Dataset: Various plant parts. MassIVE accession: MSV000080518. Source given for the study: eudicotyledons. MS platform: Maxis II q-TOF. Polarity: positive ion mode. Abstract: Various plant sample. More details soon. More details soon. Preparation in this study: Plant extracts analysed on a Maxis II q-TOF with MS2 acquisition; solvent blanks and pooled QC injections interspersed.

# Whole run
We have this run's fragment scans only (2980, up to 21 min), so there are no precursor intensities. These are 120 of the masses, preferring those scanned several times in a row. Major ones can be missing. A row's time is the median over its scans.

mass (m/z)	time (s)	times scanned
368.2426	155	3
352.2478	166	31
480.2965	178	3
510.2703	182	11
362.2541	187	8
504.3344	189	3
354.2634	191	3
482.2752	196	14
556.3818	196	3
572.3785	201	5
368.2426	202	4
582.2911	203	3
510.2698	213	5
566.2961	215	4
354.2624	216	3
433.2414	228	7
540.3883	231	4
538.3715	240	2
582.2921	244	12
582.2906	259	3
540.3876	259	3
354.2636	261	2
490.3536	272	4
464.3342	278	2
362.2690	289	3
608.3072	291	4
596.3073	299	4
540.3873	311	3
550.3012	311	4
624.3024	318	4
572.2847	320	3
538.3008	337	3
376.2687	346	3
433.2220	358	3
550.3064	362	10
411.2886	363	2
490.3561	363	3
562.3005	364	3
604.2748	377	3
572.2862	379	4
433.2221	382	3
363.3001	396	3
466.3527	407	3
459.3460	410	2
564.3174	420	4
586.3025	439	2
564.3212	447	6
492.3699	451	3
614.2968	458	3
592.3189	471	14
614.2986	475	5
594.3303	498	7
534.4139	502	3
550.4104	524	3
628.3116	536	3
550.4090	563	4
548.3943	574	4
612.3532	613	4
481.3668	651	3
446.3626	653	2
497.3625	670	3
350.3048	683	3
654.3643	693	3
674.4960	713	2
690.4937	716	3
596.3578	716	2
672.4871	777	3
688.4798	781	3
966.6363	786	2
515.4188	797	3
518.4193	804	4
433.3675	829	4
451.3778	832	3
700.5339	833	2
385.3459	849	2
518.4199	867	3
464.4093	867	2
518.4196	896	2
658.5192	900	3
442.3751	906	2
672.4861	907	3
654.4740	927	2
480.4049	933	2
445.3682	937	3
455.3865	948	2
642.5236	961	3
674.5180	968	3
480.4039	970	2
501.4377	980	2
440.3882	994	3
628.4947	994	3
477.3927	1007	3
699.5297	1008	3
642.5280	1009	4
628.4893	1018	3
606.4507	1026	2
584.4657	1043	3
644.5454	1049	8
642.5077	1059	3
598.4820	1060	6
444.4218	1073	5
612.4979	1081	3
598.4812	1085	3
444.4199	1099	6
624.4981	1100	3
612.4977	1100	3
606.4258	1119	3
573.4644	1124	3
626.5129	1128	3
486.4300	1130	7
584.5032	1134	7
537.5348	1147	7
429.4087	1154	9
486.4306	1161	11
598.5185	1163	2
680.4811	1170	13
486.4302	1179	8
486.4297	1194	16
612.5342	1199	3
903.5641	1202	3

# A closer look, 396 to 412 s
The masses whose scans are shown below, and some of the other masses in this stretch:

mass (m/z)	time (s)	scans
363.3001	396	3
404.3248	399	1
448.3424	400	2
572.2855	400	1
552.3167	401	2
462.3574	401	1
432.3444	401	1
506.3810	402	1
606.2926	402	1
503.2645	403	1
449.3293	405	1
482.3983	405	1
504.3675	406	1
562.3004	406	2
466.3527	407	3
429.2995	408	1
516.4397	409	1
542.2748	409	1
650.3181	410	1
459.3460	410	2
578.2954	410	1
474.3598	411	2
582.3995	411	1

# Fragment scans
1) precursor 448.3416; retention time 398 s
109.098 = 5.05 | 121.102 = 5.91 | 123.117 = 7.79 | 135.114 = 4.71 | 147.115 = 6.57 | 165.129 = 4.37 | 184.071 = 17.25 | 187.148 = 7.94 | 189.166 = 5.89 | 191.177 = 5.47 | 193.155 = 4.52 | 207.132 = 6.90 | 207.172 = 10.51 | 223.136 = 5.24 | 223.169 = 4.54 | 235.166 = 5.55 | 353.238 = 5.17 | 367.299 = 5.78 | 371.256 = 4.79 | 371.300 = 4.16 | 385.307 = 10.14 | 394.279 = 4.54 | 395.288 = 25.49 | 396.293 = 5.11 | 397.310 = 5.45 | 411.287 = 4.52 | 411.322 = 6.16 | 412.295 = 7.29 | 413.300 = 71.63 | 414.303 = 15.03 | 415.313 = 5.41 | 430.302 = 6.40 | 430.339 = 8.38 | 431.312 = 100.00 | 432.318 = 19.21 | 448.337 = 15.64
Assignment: Ion C27H46NO4+, likely [M+NH4]+ of C27H42O4; structure open. Confidence 0.86.
Peak assignments:
  m/z 147.115 C11H15+
  m/z 187.148 C14H19+
  m/z 207.172 C14H23O+
  m/z 223.169 C14H23O2+
  m/z 367.299 C26H39O+
  m/z 371.256 C24H35O3+
  m/z 385.307 C26H41O2+ (loss of CH5NO2)
  m/z 413.300 C27H41O3+ (loss of H2O + NH3)
  m/z 431.312 C27H43O4+ (loss of NH3)
  m/z 448.337 C27H46NO4+ precursor

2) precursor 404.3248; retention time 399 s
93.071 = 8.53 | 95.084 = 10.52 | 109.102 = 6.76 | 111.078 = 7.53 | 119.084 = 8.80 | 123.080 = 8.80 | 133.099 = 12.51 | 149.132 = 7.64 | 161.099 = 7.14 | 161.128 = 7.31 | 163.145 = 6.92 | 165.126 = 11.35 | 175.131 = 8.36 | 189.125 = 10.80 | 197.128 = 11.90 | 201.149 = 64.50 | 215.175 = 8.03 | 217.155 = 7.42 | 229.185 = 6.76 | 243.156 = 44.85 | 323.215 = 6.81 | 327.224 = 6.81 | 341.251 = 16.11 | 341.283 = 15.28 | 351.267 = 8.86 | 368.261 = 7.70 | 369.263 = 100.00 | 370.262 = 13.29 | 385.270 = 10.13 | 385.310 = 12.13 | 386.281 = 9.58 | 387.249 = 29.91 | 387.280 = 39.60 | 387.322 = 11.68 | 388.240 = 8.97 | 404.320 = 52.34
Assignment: By mass alone: 109.102 C8H13+, 93.071 C7H9+. No formula scored well. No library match.

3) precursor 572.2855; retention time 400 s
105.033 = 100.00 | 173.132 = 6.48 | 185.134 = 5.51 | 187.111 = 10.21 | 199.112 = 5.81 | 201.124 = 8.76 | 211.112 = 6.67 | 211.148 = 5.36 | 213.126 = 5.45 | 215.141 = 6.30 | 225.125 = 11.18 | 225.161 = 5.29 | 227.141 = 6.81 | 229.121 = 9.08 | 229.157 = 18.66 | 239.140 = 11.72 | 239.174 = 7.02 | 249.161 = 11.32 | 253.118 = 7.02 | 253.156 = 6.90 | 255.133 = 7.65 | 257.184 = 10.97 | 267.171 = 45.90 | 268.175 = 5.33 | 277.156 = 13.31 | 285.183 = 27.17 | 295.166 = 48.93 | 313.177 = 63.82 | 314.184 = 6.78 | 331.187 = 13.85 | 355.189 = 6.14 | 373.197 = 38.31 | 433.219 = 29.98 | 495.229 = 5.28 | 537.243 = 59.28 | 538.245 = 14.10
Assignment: Ion C31H42NO9+, likely [M+NH4]+ of C31H38O9; structure open. Confidence 0.96.
Peak assignments:
  m/z 105.033 C7H5O+
  m/z 173.132 C13H17+
  m/z 185.134 C14H17+
  m/z 187.111 C13H15O+
  m/z 199.112 C14H15O+
  m/z 211.112 C15H15O+
  m/z 211.148 C16H19+
  m/z 213.126 C15H17O+
  m/z 215.141 C15H19O+
  m/z 225.125 C16H17O+
  m/z 225.161 C17H21+
  m/z 227.141 C16H19O+
  m/z 229.121 C15H17O2+
  m/z 229.157 C16H21O+
  m/z 239.140 C17H19O+
  m/z 249.161 C19H21+
  m/z 253.156 C18H21O+
  m/z 267.171 C19H23O+
  m/z 277.156 C20H21O+
  m/z 285.183 C19H25O2+
  m/z 295.166 C20H23O2+
  m/z 313.177 C20H25O3+
  m/z 331.187 C20H27O4+
  m/z 355.189 C22H27O4+
  m/z 373.197 C22H29O5+
  m/z 433.219 C24H33O7+
  m/z 537.243 C31H37O8+ (loss of H2O + NH3)

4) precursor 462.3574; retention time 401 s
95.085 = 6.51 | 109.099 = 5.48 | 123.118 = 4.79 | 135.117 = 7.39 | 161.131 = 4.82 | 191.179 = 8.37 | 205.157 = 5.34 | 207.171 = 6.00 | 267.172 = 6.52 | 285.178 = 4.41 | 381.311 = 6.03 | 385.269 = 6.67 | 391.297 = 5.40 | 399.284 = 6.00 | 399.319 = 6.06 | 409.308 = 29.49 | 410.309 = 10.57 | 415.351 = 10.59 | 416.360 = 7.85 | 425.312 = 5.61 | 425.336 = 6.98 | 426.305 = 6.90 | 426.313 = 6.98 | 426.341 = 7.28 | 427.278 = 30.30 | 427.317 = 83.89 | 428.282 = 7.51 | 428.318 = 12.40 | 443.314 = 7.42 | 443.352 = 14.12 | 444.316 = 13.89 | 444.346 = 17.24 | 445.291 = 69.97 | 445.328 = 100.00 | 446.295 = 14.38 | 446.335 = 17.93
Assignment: Ion formula probably C28H48NO4+. Confidence 0.81.
Peak assignments:
  m/z 95.085 C7H11+
  m/z 109.099 C8H13+
  m/z 205.157 C14H21O+
  m/z 381.311 C27H41O+
  m/z 385.269 C25H37O3+
  m/z 391.297 C28H39O+
  m/z 399.284 C26H39O3+
  m/z 409.308 C28H41O2+ (loss of 2 H2O + NH3)
  m/z 426.341 C28H44NO2+ (loss of 2 H2O)
  m/z 427.317 C28H43O3+ (loss of H2O + NH3)
  m/z 444.346 C28H46NO3+ (loss of H2O)
  m/z 445.328 C28H45O4+ (loss of NH3)

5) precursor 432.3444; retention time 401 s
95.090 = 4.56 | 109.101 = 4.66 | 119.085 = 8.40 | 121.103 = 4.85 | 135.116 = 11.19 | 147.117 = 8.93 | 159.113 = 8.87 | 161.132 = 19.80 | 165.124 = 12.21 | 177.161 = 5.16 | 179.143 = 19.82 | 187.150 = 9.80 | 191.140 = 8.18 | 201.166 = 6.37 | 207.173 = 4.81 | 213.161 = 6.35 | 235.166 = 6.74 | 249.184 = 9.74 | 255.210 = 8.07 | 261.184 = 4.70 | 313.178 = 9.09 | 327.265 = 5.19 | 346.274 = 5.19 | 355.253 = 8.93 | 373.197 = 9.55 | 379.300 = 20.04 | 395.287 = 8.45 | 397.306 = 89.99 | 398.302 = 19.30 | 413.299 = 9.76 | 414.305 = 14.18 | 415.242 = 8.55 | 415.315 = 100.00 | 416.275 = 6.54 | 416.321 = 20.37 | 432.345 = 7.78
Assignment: Ion C27H46NO3+, likely [M+NH4]+ of C27H42O3; structure open. Confidence 0.93.
Peak assignments:
  m/z 109.101 C8H13+
  m/z 119.085 C9H11+
  m/z 147.117 C11H15+
  m/z 179.143 C12H19O+
  m/z 187.150 C14H19+
  m/z 207.173 C14H23O+
  m/z 213.161 C16H21+
  m/z 249.184 C16H25O2+
  m/z 255.210 C19H27+
  m/z 261.184 C17H25O2+
  m/z 327.265 C23H35O+
  m/z 346.274 C22H36NO2+ (loss of C5H10O)
  m/z 379.300 C27H39O+ (loss of 2 H2O + NH3)
  m/z 397.306 C27H41O2+ (loss of H2O + NH3)
  m/z 398.302 C26H40NO2+
  m/z 415.315 C27H43O3+ (loss of NH3)
  m/z 432.345 C27H46NO3+ precursor

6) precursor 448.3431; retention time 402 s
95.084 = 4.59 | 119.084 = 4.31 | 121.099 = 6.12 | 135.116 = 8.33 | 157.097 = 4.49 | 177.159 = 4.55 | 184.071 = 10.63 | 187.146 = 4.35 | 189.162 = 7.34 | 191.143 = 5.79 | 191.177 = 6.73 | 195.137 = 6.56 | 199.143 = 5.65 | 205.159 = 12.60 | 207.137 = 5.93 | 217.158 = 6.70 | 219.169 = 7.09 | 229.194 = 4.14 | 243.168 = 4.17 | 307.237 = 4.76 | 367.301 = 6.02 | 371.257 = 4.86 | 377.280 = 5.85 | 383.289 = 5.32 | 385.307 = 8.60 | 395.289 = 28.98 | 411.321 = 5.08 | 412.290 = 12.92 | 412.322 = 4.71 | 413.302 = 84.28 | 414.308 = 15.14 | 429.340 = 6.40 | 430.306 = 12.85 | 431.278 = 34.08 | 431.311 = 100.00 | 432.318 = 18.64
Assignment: Ion C27H46NO4+, likely [M+NH4]+ of C27H42O4; structure open. Confidence 0.93.
Peak assignments:
  m/z 95.084 C7H11+
  m/z 119.084 C9H11+
  m/z 187.146 C14H19+
  m/z 191.143 C13H19O+
  m/z 195.137 C12H19O2+
  m/z 205.159 C14H21O+
  m/z 207.137 C13H19O2+
  m/z 217.158 C15H21O+
  m/z 229.194 C17H25+
  m/z 367.301 C26H39O+
  m/z 371.257 C24H35O3+
  m/z 377.280 C27H37O+
  m/z 385.307 C26H41O2+ (loss of CH5NO2)
  m/z 395.289 C27H39O2+ (loss of 2 H2O + NH3)
  m/z 412.322 C27H42NO2+ (loss of 2 H2O)
  m/z 413.302 C27H41O3+ (loss of H2O + NH3)
  m/z 431.311 C27H43O4+ (loss of NH3)

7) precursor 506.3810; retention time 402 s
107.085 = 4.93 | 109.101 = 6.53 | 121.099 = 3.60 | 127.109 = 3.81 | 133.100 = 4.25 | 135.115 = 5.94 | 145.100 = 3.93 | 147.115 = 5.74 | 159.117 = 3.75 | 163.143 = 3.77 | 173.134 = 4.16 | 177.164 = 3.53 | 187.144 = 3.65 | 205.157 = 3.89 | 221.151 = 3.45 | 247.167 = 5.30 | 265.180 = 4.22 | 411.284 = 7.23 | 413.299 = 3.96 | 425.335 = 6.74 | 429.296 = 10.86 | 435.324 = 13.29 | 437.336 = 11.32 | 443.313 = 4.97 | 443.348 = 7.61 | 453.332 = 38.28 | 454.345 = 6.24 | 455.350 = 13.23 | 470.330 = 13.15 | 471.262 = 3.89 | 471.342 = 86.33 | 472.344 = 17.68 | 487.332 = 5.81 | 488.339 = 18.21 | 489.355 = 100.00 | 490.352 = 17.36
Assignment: Ion formula probably C30H52NO5+. Confidence 0.75.
Peak assignments:
  m/z 107.085 C8H11+
  m/z 109.101 C8H13+
  m/z 133.100 C10H13+
  m/z 147.115 C11H15+
  m/z 173.134 C13H17+
  m/z 247.167 C16H23O2+
  m/z 265.180 C16H25O3+
  m/z 411.284 C27H39O3+
  m/z 429.296 C27H41O4+
  m/z 435.324 C30H43O2+
  m/z 443.313 C28H43O4+
  m/z 443.348 C29H47O3+ (loss of CH5NO2)
  m/z 453.332 C30H45O3+ (loss of 2 H2O + NH3)
  m/z 471.342 C30H47O4+ (loss of H2O + NH3)
  m/z 489.355 C30H49O5+ (loss of NH3)
  m/z 490.352 C29H48NO5+ (loss of CH4)

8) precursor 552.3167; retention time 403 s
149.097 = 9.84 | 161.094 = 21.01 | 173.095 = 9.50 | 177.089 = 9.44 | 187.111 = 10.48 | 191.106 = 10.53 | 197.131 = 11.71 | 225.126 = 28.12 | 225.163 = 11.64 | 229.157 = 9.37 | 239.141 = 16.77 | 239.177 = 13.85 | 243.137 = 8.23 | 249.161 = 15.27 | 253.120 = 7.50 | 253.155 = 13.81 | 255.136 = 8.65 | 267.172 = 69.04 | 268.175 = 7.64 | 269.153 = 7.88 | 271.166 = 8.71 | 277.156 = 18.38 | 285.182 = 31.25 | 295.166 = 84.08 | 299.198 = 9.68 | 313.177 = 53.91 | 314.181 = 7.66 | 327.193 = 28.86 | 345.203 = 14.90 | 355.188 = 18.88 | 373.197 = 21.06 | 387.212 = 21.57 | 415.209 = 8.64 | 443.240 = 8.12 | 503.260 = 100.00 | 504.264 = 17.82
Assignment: Ion C29H46NO9+, likely [M+NH4]+ of C29H42O9; structure open. Confidence 0.94.
Possible structures for C29H42O9 [M+NH4]+ (probability):
  COC1C(OC(C)=O)C(C)=CC23OC2(CC(C)C3OC(C)=O)C(=O)C(C)C(OC(=O)C(C)C)C2C1C2(C)C (in silico) 12%
  COC1C(OC(C)=O)C(C)=CC23OC2(CC(C)C3OC(=O)C(C)C)C(=O)C(C)C(OC(C)=O)C2C1C2(C)C (in silico) 5%
  other 83%
Peak assignments:
  m/z 149.097 C10H13O+
  m/z 161.094 C11H13O+
  m/z 173.095 C12H13O+
  m/z 177.089 C11H13O2+
  m/z 187.111 C13H15O+
  m/z 191.106 C12H15O2+
  m/z 197.131 C15H17+
  m/z 225.126 C16H17O+
  m/z 225.163 C17H21+
  m/z 229.157 C16H21O+
  m/z 239.141 C17H19O+
  m/z 239.177 C18H23+
  m/z 243.137 C16H19O2+
  m/z 249.161 C19H21+
  m/z 253.120 C17H17O2+
  m/z 255.136 C17H19O2+
  m/z 267.172 C19H23O+
  m/z 269.153 C18H21O2+
  m/z 271.166 C18H23O2+
  m/z 277.156 C20H21O+
  m/z 285.182 C19H25O2+
  m/z 295.166 C20H23O2+
  m/z 299.198 C20H27O2+
  m/z 313.177 C20H25O3+
  m/z 327.193 C21H27O3+
  m/z 345.203 C21H29O4+
  m/z 373.197 C22H29O5+
  m/z 387.212 C23H31O5+
  m/z 443.240 C26H35O6+
  m/z 503.260 C28H39O8+

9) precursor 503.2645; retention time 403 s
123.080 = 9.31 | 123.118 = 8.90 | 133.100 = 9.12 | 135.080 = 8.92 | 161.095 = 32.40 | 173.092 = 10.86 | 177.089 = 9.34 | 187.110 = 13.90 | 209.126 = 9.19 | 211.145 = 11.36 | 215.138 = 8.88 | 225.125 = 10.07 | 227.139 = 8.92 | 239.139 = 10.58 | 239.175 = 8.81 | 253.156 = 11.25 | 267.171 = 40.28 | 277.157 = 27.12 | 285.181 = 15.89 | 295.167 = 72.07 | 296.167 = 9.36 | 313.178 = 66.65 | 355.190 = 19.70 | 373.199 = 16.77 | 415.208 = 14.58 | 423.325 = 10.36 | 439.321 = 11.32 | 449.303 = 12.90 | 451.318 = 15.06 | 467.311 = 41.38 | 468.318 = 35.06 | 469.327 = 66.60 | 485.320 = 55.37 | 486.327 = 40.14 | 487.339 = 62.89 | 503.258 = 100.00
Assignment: The ion is C28H39O8+. This scan alone may not settle the call.

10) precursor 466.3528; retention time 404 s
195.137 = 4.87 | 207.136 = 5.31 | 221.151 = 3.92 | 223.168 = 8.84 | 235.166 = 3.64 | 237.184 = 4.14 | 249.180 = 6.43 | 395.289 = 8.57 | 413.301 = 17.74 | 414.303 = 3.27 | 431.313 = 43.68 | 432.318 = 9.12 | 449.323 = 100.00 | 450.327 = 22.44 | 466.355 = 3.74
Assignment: Ion C27H48NO5+, likely [M+NH4]+ of C27H44O5; structure open. Confidence 0.85.
Peak assignments:
  m/z 195.137 C12H19O2+
  m/z 207.136 C13H19O2+
  m/z 223.168 C14H23O2+
  m/z 237.184 C15H25O2+
  m/z 395.289 C27H39O2+
  m/z 413.301 C27H41O3+ (loss of 2 H2O + NH3)
  m/z 431.313 C27H43O4+ (loss of H2O + NH3)
  m/z 449.323 C27H45O5+ (loss of NH3)
  m/z 466.355 C27H48NO5+ precursor

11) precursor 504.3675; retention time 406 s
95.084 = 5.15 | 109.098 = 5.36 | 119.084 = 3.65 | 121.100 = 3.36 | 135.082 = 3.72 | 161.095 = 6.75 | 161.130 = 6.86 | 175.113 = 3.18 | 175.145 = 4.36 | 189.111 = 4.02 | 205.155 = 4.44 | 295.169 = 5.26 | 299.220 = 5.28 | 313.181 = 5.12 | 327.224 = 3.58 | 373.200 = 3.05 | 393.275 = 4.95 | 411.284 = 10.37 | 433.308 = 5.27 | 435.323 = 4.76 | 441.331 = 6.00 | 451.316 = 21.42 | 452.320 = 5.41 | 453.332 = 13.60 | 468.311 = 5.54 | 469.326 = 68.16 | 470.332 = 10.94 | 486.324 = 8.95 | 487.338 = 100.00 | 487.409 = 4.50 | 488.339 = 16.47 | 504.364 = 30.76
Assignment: Ion C30H50NO5+, likely [M+NH4]+ of C30H46O5; structure open. Confidence 0.94.
Peak assignments:
  m/z 95.084 C7H11+
  m/z 161.095 C11H13O+
  m/z 189.111 C9H17O4+
  m/z 299.220 C17H31O4+
  m/z 393.275 C27H37O2+
  m/z 411.284 C27H39O3+
  m/z 433.308 C30H41O2+
  m/z 441.331 C29H45O3+ (loss of CH5NO2)
  m/z 451.316 C30H43O3+ (loss of 2 H2O + NH3)
  m/z 469.326 C30H45O4+ (loss of H2O + NH3)
  m/z 487.338 C30H47O5+ (loss of NH3)
  m/z 504.364 C30H50NO5+ precursor

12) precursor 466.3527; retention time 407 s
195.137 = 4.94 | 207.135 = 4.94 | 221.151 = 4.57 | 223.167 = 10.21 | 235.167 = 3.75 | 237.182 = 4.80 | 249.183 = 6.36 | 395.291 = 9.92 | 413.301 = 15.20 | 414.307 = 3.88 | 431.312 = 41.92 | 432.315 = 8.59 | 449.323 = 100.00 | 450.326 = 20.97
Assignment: Ion C27H48NO5+, likely [M+NH4]+ of C27H44O5; structure open. Confidence 0.86.
Peak assignments:
  m/z 195.137 C12H19O2+
  m/z 207.135 C13H19O2+
  m/z 221.151 C14H21O2+
  m/z 223.167 C14H23O2+
  m/z 237.182 C15H25O2+
  m/z 249.183 C16H25O2+
  m/z 395.291 C27H39O2+
  m/z 413.301 C27H41O3+ (loss of 2 H2O + NH3)
  m/z 431.312 C27H43O4+ (loss of H2O + NH3)
  m/z 449.323 C27H45O5+ (loss of NH3)

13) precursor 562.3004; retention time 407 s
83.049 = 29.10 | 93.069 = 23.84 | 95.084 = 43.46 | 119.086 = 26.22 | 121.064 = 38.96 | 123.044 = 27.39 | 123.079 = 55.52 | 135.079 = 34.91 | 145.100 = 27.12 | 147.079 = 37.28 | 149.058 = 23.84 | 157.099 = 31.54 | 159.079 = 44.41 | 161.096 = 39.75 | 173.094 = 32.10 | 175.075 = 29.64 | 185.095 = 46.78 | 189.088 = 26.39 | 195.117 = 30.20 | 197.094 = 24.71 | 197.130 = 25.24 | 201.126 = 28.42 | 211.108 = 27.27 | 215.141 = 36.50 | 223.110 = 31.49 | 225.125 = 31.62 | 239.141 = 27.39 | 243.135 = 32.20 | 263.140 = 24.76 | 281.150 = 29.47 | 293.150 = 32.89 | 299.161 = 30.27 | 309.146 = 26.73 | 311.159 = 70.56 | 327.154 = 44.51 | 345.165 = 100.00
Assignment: Ranked ion formulas (unconfirmed): C30H44NO9+, score 0.17. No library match.

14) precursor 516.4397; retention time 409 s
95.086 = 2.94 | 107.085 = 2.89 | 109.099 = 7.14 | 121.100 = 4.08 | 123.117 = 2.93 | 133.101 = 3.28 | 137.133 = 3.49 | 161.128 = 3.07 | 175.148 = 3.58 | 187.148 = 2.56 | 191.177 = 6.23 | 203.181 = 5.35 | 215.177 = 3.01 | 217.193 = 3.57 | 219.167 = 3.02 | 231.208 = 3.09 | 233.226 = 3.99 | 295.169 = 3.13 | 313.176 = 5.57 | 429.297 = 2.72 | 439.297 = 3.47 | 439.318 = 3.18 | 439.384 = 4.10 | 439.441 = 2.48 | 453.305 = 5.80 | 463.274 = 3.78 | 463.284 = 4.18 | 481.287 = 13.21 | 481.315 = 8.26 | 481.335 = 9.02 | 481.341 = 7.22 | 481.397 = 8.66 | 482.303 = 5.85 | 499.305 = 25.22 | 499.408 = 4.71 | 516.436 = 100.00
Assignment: By mass alone: 95.086 C7H11+. No formula scored well. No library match.

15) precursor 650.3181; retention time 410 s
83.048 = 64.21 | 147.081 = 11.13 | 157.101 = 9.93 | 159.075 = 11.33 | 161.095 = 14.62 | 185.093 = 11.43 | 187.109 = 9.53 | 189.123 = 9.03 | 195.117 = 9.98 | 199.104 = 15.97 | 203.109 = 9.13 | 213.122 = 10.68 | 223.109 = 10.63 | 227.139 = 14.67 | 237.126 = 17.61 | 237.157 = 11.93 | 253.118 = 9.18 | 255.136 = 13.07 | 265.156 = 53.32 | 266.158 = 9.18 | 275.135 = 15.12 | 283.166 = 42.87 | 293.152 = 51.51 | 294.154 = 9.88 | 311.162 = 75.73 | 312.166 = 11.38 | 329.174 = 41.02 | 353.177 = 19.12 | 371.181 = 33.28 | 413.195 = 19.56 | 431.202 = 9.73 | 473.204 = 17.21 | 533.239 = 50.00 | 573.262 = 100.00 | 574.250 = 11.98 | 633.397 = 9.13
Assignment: Ion formula probably C33H48NO12+. Confidence 0.57.
Peak assignments:
  m/z 83.048 C5H7O+
  m/z 147.081 C10H11O+
  m/z 157.101 C12H13+
  m/z 161.095 C11H13O+
  m/z 195.117 C15H15+
  m/z 223.109 C16H15O+
  m/z 237.126 C17H17O+
  m/z 255.136 C17H19O2+
  m/z 265.156 C19H21O+
  m/z 283.166 C19H23O2+
  m/z 293.152 C20H21O2+
  m/z 311.162 C20H23O3+
  m/z 329.174 C20H25O4+
  m/z 371.181 C22H27O5+
  m/z 413.195 C24H29O6+
  m/z 431.202 C24H31O7+
  m/z 473.204 C22H33O11+
  m/z 533.239 C28H37O10+
  m/z 573.262 C31H41O10+ (loss of C2H7NO2)

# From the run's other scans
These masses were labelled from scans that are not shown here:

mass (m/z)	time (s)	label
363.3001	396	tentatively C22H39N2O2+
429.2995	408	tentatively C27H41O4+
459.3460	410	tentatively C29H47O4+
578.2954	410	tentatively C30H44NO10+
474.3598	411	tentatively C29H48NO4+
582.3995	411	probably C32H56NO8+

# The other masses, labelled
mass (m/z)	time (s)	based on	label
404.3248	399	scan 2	unlabelled
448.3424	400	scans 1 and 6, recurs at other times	probably C27H42O4 [M+NH4]+ (perhaps background, or a peak's tail)
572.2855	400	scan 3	probably C31H38O9 [M+NH4]+
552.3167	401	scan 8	probably C29H42O9 [M+NH4]+
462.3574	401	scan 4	tentatively C28H48NO4+
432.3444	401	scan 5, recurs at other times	probably C27H42O3 [M+NH4]+ (perhaps background, or a peak's tail)
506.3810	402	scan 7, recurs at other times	tentatively C30H52NO5+ (perhaps background, or a peak's tail)
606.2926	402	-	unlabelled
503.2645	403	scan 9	probably C28H39O8+
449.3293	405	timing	probably [M+H]+ of the molecule that gives 466.3527 (C27H44O5)
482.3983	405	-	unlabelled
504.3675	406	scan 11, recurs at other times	probably C30H46O5 [M+NH4]+ (perhaps background, or a peak's tail)
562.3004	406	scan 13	unlabelled
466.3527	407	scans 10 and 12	probably C27H44O5 [M+NH4]+
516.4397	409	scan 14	unlabelled
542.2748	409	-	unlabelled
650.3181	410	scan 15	tentatively C33H48NO12+

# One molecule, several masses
- At 407 s, 2 masses probably come from one molecule, C27H44O5: 466.3527 [M+NH4]+ and 449.3293 [M+H]+.